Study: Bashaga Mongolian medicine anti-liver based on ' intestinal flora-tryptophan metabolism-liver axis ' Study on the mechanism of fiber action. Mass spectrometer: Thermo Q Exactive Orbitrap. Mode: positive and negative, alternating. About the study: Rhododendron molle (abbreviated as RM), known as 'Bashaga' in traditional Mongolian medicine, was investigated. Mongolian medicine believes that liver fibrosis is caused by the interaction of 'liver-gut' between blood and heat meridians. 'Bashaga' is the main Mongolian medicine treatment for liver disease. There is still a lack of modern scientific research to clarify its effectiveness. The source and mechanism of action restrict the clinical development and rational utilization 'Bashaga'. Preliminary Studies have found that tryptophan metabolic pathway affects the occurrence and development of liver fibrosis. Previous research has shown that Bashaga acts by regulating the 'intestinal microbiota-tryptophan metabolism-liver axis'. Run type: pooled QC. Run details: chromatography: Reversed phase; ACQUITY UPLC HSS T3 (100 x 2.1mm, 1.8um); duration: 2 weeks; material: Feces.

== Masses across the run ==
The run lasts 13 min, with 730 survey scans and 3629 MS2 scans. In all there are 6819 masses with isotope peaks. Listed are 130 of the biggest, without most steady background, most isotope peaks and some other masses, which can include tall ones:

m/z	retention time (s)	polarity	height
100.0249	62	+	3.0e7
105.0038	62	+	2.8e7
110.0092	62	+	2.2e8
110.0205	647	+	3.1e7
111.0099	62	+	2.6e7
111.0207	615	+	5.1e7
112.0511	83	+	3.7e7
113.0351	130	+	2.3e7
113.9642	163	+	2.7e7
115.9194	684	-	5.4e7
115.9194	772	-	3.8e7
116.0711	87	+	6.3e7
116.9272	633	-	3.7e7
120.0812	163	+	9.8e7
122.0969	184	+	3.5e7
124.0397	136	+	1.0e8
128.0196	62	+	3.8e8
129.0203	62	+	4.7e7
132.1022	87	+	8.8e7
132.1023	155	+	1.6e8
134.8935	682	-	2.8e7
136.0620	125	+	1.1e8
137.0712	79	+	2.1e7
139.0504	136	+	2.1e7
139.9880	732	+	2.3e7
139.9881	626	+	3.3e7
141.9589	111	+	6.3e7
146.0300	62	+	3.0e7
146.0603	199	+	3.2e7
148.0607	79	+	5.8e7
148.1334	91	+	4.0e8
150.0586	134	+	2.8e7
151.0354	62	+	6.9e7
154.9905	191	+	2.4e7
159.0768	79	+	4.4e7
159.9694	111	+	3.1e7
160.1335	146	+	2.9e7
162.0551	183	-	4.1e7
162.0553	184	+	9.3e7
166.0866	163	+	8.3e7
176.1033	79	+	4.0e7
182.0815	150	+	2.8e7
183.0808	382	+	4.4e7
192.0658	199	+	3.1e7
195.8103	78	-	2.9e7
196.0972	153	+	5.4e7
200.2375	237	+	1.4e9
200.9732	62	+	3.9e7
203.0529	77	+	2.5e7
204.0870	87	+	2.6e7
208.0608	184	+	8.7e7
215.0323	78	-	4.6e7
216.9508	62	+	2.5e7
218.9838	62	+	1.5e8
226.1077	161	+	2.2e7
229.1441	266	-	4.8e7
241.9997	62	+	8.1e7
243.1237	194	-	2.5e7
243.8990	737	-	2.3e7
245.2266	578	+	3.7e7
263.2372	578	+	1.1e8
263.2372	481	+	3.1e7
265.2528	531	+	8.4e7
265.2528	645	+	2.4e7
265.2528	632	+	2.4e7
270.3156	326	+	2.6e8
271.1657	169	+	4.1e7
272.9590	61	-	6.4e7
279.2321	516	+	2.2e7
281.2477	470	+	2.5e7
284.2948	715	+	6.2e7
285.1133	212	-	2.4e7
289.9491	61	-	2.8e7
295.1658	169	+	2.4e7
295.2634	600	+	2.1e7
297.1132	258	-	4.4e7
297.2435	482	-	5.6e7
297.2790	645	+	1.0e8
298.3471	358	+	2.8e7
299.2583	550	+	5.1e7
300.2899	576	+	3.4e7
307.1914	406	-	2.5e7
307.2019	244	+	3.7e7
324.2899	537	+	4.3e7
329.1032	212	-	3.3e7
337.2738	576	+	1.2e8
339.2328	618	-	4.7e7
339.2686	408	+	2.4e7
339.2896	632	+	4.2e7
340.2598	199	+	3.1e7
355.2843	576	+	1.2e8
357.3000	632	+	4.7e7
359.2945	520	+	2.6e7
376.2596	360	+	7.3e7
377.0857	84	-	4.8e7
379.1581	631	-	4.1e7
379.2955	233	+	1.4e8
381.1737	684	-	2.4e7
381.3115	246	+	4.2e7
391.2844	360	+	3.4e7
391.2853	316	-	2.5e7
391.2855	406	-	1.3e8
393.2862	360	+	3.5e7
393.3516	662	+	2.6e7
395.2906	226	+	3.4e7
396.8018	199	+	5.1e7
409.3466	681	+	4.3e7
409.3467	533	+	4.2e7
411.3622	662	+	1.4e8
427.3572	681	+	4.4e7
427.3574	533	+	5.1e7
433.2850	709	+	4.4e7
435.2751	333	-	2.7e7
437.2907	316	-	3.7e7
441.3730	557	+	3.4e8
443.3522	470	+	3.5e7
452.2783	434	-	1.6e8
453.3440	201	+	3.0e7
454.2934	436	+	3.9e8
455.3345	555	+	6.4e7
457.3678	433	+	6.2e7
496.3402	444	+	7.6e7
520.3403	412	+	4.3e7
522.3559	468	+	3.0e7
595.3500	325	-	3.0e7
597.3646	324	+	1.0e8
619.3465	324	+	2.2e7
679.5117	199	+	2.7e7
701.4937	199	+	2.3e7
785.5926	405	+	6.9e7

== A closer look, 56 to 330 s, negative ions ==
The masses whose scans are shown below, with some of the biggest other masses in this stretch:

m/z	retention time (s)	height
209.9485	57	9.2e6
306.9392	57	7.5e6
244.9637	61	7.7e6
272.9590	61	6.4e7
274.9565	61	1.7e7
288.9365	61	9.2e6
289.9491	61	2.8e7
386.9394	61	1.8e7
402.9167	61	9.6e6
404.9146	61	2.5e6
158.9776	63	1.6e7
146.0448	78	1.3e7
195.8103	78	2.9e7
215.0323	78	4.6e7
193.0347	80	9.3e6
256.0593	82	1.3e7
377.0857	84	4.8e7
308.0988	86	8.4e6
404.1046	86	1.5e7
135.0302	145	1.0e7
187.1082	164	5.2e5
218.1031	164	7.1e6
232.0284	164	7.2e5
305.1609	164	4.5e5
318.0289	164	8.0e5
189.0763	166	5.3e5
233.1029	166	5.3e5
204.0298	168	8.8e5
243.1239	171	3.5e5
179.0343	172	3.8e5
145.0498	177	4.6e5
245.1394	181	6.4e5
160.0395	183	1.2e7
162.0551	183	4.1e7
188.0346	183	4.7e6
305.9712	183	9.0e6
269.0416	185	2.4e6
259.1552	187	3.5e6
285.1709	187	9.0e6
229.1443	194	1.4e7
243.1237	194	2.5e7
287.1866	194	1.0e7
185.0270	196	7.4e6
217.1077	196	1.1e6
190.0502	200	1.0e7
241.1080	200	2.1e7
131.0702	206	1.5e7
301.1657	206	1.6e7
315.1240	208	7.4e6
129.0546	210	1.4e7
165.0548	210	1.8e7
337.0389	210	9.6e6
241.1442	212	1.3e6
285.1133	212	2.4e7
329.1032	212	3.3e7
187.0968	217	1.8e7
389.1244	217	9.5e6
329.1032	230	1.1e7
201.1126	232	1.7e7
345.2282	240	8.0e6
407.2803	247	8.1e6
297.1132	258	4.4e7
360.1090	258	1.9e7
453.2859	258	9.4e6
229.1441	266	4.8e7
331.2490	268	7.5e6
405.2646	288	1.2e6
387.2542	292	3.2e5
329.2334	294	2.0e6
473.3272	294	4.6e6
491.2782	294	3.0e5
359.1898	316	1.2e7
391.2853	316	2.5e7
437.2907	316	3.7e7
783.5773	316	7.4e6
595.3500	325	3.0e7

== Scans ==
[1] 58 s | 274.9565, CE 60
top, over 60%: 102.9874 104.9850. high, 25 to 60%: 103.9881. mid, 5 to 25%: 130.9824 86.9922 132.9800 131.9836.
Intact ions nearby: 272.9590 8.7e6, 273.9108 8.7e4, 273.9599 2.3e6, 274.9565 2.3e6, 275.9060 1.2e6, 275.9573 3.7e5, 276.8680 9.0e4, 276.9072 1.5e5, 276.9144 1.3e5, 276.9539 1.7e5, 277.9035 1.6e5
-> Likely inorganic or metal-containing ion. Estimated probability 0.80.

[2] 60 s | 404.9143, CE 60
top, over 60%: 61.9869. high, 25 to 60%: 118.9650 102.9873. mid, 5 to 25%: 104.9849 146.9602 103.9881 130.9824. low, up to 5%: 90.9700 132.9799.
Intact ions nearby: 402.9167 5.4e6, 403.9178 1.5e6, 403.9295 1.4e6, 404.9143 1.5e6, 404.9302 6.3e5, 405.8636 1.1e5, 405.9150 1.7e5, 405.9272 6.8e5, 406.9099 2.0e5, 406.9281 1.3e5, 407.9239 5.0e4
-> Likely inorganic or metal-containing ion. Estimated probability 0.65.

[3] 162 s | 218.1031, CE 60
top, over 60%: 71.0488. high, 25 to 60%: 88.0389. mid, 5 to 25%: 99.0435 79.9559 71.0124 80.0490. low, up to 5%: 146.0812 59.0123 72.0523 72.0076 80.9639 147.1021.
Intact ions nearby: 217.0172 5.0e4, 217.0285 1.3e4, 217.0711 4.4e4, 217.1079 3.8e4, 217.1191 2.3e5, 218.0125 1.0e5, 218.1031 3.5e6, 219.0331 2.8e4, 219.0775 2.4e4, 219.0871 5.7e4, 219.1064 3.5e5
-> [M-H]- of C9H17NO5; best candidate, uncertain: pantothenic acid, CC(C)(CO)C(O)C(=O)NCCC(=O)O.

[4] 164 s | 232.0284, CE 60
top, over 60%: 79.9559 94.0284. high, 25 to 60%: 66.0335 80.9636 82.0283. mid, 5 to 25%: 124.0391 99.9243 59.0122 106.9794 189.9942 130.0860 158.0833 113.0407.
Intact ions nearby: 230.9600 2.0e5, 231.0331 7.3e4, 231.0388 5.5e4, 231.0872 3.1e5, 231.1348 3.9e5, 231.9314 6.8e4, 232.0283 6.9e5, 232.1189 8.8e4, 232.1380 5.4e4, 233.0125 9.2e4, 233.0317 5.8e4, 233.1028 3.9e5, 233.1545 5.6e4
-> Low-mass fragments fit 113.0407 C9H5-. No formula scored well. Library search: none.

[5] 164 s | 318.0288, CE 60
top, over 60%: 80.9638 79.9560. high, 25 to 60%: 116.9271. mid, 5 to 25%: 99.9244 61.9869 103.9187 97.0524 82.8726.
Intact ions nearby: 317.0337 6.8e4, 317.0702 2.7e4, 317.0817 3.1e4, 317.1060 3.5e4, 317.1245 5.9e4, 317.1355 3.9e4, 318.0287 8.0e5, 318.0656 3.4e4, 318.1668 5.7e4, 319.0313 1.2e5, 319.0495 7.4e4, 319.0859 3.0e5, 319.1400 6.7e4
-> Likely inorganic or metal-containing ion. Estimated probability 0.80.

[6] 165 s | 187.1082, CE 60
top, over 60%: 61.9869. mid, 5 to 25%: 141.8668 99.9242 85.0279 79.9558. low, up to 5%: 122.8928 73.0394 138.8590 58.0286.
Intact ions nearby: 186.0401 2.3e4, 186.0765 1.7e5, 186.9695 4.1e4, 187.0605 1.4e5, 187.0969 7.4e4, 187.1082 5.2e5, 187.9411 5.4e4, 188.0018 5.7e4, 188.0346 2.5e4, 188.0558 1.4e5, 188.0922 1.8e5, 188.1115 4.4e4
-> Likely inorganic or metal-containing ion. Estimated probability 0.80.

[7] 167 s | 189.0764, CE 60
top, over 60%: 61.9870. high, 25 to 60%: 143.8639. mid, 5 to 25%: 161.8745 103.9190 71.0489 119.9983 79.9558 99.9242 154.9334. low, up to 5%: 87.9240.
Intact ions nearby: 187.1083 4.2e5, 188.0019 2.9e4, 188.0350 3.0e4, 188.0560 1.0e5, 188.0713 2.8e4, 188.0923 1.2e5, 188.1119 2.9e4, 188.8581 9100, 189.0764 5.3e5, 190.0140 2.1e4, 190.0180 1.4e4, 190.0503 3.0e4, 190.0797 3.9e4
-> Likely inorganic or metal-containing ion. Estimated probability 0.80.

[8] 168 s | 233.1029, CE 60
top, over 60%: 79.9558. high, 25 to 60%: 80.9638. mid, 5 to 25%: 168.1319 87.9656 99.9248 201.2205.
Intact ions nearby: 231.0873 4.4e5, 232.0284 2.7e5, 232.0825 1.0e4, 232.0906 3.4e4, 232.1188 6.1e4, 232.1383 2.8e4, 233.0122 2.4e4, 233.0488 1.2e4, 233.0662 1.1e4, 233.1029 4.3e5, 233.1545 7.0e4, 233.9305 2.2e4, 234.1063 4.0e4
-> Likely inorganic or metal-containing ion. Estimated probability 0.80.

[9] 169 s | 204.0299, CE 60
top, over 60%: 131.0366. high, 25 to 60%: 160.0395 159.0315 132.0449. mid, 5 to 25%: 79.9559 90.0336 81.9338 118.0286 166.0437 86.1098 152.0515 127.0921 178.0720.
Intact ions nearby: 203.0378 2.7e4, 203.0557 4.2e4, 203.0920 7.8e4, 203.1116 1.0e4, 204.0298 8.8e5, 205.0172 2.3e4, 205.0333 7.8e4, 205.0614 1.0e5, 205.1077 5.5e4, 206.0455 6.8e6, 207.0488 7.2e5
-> Best ion formula, uncertain: C10H6NO4-. This scan alone may not settle the call.

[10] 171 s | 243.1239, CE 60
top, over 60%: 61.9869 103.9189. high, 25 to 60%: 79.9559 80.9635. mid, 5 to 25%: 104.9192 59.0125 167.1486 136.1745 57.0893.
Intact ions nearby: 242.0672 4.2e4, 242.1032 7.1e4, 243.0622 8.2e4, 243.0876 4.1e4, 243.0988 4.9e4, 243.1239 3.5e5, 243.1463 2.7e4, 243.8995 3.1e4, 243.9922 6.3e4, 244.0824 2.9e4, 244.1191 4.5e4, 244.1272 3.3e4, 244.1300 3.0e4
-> Likely inorganic or metal-containing ion. Estimated probability 0.80.

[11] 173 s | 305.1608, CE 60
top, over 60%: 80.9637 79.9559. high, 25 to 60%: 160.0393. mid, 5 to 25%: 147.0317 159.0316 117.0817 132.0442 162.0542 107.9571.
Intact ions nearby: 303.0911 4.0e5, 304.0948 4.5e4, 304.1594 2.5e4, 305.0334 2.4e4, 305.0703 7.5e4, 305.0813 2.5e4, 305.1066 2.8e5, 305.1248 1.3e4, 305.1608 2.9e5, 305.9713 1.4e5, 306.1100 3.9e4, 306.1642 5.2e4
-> Composition C14H25O7-; not identified further. Another ion of the same compound would help confirm this. Much of the strong signal is not assigned to this ion. The spectrum may be mixed.

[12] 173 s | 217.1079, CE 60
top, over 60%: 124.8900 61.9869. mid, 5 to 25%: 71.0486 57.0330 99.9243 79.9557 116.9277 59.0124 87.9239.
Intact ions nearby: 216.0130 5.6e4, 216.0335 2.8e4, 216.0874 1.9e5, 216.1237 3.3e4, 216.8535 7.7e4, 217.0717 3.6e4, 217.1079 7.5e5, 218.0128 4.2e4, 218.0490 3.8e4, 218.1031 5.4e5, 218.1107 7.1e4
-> Likely inorganic or metal-containing ion. This scan alone may not settle the call. Estimated probability 0.78.

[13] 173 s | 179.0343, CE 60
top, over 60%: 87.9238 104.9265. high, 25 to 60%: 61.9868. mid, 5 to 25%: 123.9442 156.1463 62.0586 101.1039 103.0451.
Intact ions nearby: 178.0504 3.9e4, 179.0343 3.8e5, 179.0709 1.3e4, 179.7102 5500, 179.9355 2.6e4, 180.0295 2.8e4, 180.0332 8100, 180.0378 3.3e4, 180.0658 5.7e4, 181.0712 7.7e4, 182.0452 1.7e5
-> Likely inorganic or metal-containing ion. Estimated probability 0.80.

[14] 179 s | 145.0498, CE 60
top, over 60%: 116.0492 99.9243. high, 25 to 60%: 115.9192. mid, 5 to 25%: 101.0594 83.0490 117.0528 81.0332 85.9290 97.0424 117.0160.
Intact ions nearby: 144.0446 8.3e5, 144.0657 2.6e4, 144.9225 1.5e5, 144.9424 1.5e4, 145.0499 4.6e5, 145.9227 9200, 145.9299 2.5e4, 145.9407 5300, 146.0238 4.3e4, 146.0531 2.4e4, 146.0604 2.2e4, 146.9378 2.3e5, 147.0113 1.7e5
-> Mass differences fit CO2 to 101.0594, CH2O2 + H2O to 81.0332. No formula scored well. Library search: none.

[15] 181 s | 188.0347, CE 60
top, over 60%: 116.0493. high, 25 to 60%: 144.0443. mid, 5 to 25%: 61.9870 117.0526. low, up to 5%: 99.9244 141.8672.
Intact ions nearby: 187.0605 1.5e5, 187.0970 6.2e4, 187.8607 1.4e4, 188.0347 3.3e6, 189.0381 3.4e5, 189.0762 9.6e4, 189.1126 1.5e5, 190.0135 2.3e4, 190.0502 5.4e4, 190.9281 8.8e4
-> Best ion formula, uncertain: C10H6NO3-. Another ion of the same compound would help confirm this.

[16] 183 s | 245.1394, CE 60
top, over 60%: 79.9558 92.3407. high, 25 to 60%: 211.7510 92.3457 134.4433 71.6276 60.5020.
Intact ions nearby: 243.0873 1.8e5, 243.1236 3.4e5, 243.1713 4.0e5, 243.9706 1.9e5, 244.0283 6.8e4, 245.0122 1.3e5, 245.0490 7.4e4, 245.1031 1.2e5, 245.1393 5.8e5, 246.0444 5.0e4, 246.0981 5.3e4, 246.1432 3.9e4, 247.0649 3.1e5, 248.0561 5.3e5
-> Best ion formula, uncertain: C12H21O5-. This scan alone may not settle the call. Much of the strong signal is not assigned to this ion.

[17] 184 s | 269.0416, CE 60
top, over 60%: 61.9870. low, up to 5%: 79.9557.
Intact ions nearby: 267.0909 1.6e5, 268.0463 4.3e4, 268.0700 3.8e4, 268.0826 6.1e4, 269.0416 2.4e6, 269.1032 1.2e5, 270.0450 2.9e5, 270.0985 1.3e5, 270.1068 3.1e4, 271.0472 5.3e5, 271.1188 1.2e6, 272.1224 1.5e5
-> Composition C10H9N2O7-; not identified further. This scan alone may not settle the call.

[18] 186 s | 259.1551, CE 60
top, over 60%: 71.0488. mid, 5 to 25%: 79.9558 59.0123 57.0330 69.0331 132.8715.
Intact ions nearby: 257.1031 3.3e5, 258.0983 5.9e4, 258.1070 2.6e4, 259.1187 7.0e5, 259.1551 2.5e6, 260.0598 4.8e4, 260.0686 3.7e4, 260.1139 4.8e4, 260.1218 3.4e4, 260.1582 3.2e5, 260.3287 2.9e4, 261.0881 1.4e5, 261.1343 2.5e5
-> Composition C13H23O5-; not identified further.

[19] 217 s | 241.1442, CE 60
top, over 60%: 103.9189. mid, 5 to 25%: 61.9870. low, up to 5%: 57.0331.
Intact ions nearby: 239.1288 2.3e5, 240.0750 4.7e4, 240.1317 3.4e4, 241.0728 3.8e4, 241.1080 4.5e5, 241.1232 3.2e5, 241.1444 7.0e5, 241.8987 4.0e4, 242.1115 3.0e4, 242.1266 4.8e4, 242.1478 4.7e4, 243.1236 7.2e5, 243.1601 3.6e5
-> Best ion formula, uncertain: C13H21O4-. Another ion of the same compound would help confirm this. Much of the strong signal is not assigned to this ion. The spectrum may be mixed.

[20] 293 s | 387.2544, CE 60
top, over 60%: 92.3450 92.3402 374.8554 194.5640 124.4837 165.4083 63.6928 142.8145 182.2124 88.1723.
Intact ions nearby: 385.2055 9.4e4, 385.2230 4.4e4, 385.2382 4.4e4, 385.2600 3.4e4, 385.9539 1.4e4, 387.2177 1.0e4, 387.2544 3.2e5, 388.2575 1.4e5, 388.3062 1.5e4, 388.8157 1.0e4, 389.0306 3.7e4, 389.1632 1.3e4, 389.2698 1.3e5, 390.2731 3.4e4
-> Best ion formula, uncertain: C24H35O4-. Much of the strong signal is not assigned to this ion.

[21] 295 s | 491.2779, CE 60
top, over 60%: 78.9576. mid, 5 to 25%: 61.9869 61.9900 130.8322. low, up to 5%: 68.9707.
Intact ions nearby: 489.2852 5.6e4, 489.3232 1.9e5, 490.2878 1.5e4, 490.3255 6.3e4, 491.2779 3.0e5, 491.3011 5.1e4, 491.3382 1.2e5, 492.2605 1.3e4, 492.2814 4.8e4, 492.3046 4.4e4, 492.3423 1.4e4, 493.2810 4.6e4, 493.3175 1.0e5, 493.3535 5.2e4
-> Best ion formula, uncertain: C24H44O8P-.

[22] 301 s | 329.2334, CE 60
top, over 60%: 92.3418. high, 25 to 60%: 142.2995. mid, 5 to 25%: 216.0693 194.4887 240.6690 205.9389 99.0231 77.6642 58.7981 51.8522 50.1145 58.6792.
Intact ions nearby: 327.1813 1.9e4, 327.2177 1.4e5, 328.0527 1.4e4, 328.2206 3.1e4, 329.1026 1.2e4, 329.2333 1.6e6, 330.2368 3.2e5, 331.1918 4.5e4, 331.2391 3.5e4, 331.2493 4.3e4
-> Best ion formula, uncertain: C18H33O5-. Much of the strong signal is not assigned to this ion.

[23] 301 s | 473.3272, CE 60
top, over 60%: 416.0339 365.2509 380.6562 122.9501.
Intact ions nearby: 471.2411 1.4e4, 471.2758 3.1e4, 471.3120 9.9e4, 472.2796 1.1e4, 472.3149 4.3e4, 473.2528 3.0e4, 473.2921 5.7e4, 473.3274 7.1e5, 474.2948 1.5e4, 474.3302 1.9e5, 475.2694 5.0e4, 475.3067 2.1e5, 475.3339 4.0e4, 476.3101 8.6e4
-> Best ion formula, uncertain: C29H45O5-. Much of the strong signal is not assigned to this ion.

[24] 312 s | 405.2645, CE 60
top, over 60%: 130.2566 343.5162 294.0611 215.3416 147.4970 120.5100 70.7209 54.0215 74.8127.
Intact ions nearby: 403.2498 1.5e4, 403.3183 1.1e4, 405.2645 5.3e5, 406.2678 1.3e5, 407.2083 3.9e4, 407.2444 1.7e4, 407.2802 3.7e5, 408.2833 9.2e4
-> Best ion formula, uncertain: C24H37O5-. This scan alone may not settle the call. Much of the strong signal is not assigned to this ion.

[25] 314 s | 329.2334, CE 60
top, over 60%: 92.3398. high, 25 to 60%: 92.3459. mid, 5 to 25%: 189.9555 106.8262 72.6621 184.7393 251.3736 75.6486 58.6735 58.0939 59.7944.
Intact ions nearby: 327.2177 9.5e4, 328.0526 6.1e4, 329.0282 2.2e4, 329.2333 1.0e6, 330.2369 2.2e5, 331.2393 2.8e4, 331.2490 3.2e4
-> Best ion formula, uncertain: C18H33O5-. This scan alone may not settle the call. Much of the strong signal is not assigned to this ion.

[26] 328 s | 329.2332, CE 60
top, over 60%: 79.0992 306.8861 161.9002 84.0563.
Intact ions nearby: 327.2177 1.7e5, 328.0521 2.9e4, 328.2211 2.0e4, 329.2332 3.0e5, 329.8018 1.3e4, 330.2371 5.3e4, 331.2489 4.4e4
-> Best ion formula, uncertain: C18H33O5-. Much of the strong signal is not assigned to this ion.

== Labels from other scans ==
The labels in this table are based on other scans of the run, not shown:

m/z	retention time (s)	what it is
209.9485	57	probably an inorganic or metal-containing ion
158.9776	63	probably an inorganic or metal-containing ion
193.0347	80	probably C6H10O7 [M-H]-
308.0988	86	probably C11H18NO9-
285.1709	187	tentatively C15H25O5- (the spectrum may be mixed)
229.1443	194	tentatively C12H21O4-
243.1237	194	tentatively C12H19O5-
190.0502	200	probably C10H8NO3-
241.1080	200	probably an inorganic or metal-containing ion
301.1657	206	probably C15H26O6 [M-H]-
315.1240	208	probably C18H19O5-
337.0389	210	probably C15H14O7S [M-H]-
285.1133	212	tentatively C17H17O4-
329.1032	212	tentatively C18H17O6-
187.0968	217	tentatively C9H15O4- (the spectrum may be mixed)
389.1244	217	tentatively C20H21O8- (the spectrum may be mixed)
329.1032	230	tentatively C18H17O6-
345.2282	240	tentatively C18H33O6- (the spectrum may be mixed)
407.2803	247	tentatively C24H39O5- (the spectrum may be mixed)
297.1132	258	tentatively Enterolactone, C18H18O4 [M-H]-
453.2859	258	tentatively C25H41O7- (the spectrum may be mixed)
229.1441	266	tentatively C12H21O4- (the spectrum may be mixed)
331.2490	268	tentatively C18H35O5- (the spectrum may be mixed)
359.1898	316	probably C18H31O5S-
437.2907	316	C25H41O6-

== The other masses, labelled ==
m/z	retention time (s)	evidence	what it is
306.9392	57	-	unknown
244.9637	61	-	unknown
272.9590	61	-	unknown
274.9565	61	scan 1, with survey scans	probably an isotope peak of 272.9590
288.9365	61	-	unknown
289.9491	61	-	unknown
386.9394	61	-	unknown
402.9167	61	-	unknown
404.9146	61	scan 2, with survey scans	probably an isotope peak of 402.9167
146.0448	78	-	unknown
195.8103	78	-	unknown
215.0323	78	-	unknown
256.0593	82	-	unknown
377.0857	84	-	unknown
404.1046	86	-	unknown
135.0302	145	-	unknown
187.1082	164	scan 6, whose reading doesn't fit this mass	unknown
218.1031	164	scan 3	tentatively pantothenic acid, C9H17NO5 [M-H]-
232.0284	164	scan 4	unknown
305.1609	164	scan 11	probably C14H25O7- (the spectrum may be mixed)
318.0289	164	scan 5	probably an inorganic or metal-containing ion
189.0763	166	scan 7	probably an inorganic or metal-containing ion
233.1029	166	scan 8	probably an inorganic or metal-containing ion
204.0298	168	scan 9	tentatively C10H6NO4-
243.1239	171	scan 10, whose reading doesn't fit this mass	unknown
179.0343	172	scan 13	probably an inorganic or metal-containing ion
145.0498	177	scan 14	unknown
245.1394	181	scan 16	tentatively C12H21O5- (the spectrum may be mixed)
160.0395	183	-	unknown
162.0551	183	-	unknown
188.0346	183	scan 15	tentatively C10H6NO3-
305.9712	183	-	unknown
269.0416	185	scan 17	probably C10H9N2O7-
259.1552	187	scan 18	probably C13H23O5-
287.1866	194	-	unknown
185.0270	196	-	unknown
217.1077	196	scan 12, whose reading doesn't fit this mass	unknown
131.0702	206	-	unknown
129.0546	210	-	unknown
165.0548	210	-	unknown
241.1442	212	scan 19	tentatively C13H21O4- (the spectrum may be mixed)
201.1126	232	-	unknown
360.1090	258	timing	probably [M+NO3]- of the molecule that gives 297.1132 (tentatively Enterolactone)
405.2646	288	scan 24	tentatively C24H37O5- (the spectrum may be mixed)
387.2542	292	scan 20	tentatively C24H35O4- (the spectrum may be mixed)
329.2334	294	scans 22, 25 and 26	tentatively C18H33O5- (the spectrum may be mixed)
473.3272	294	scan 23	tentatively C29H45O5- (the spectrum may be mixed)
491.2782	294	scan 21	tentatively C24H44O8P-
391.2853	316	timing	probably [M-H]- of the molecule that gives 437.2907 (C24H40O4)
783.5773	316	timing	probably [2M-H]- of the molecule that gives 437.2907 (C24H40O4)
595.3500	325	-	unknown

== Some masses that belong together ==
- At 258 s, 2 masses probably come from one molecule, tentatively Enterolactone (C18H18O4): 297.1132 [M-H]- and 360.1090 [M+NO3]-.
- At 316 s, 3 masses probably come from one molecule, C24H40O4: 437.2907 [M+HCOO]-, 391.2853 [M-H]- and 783.5773 [2M-H]-.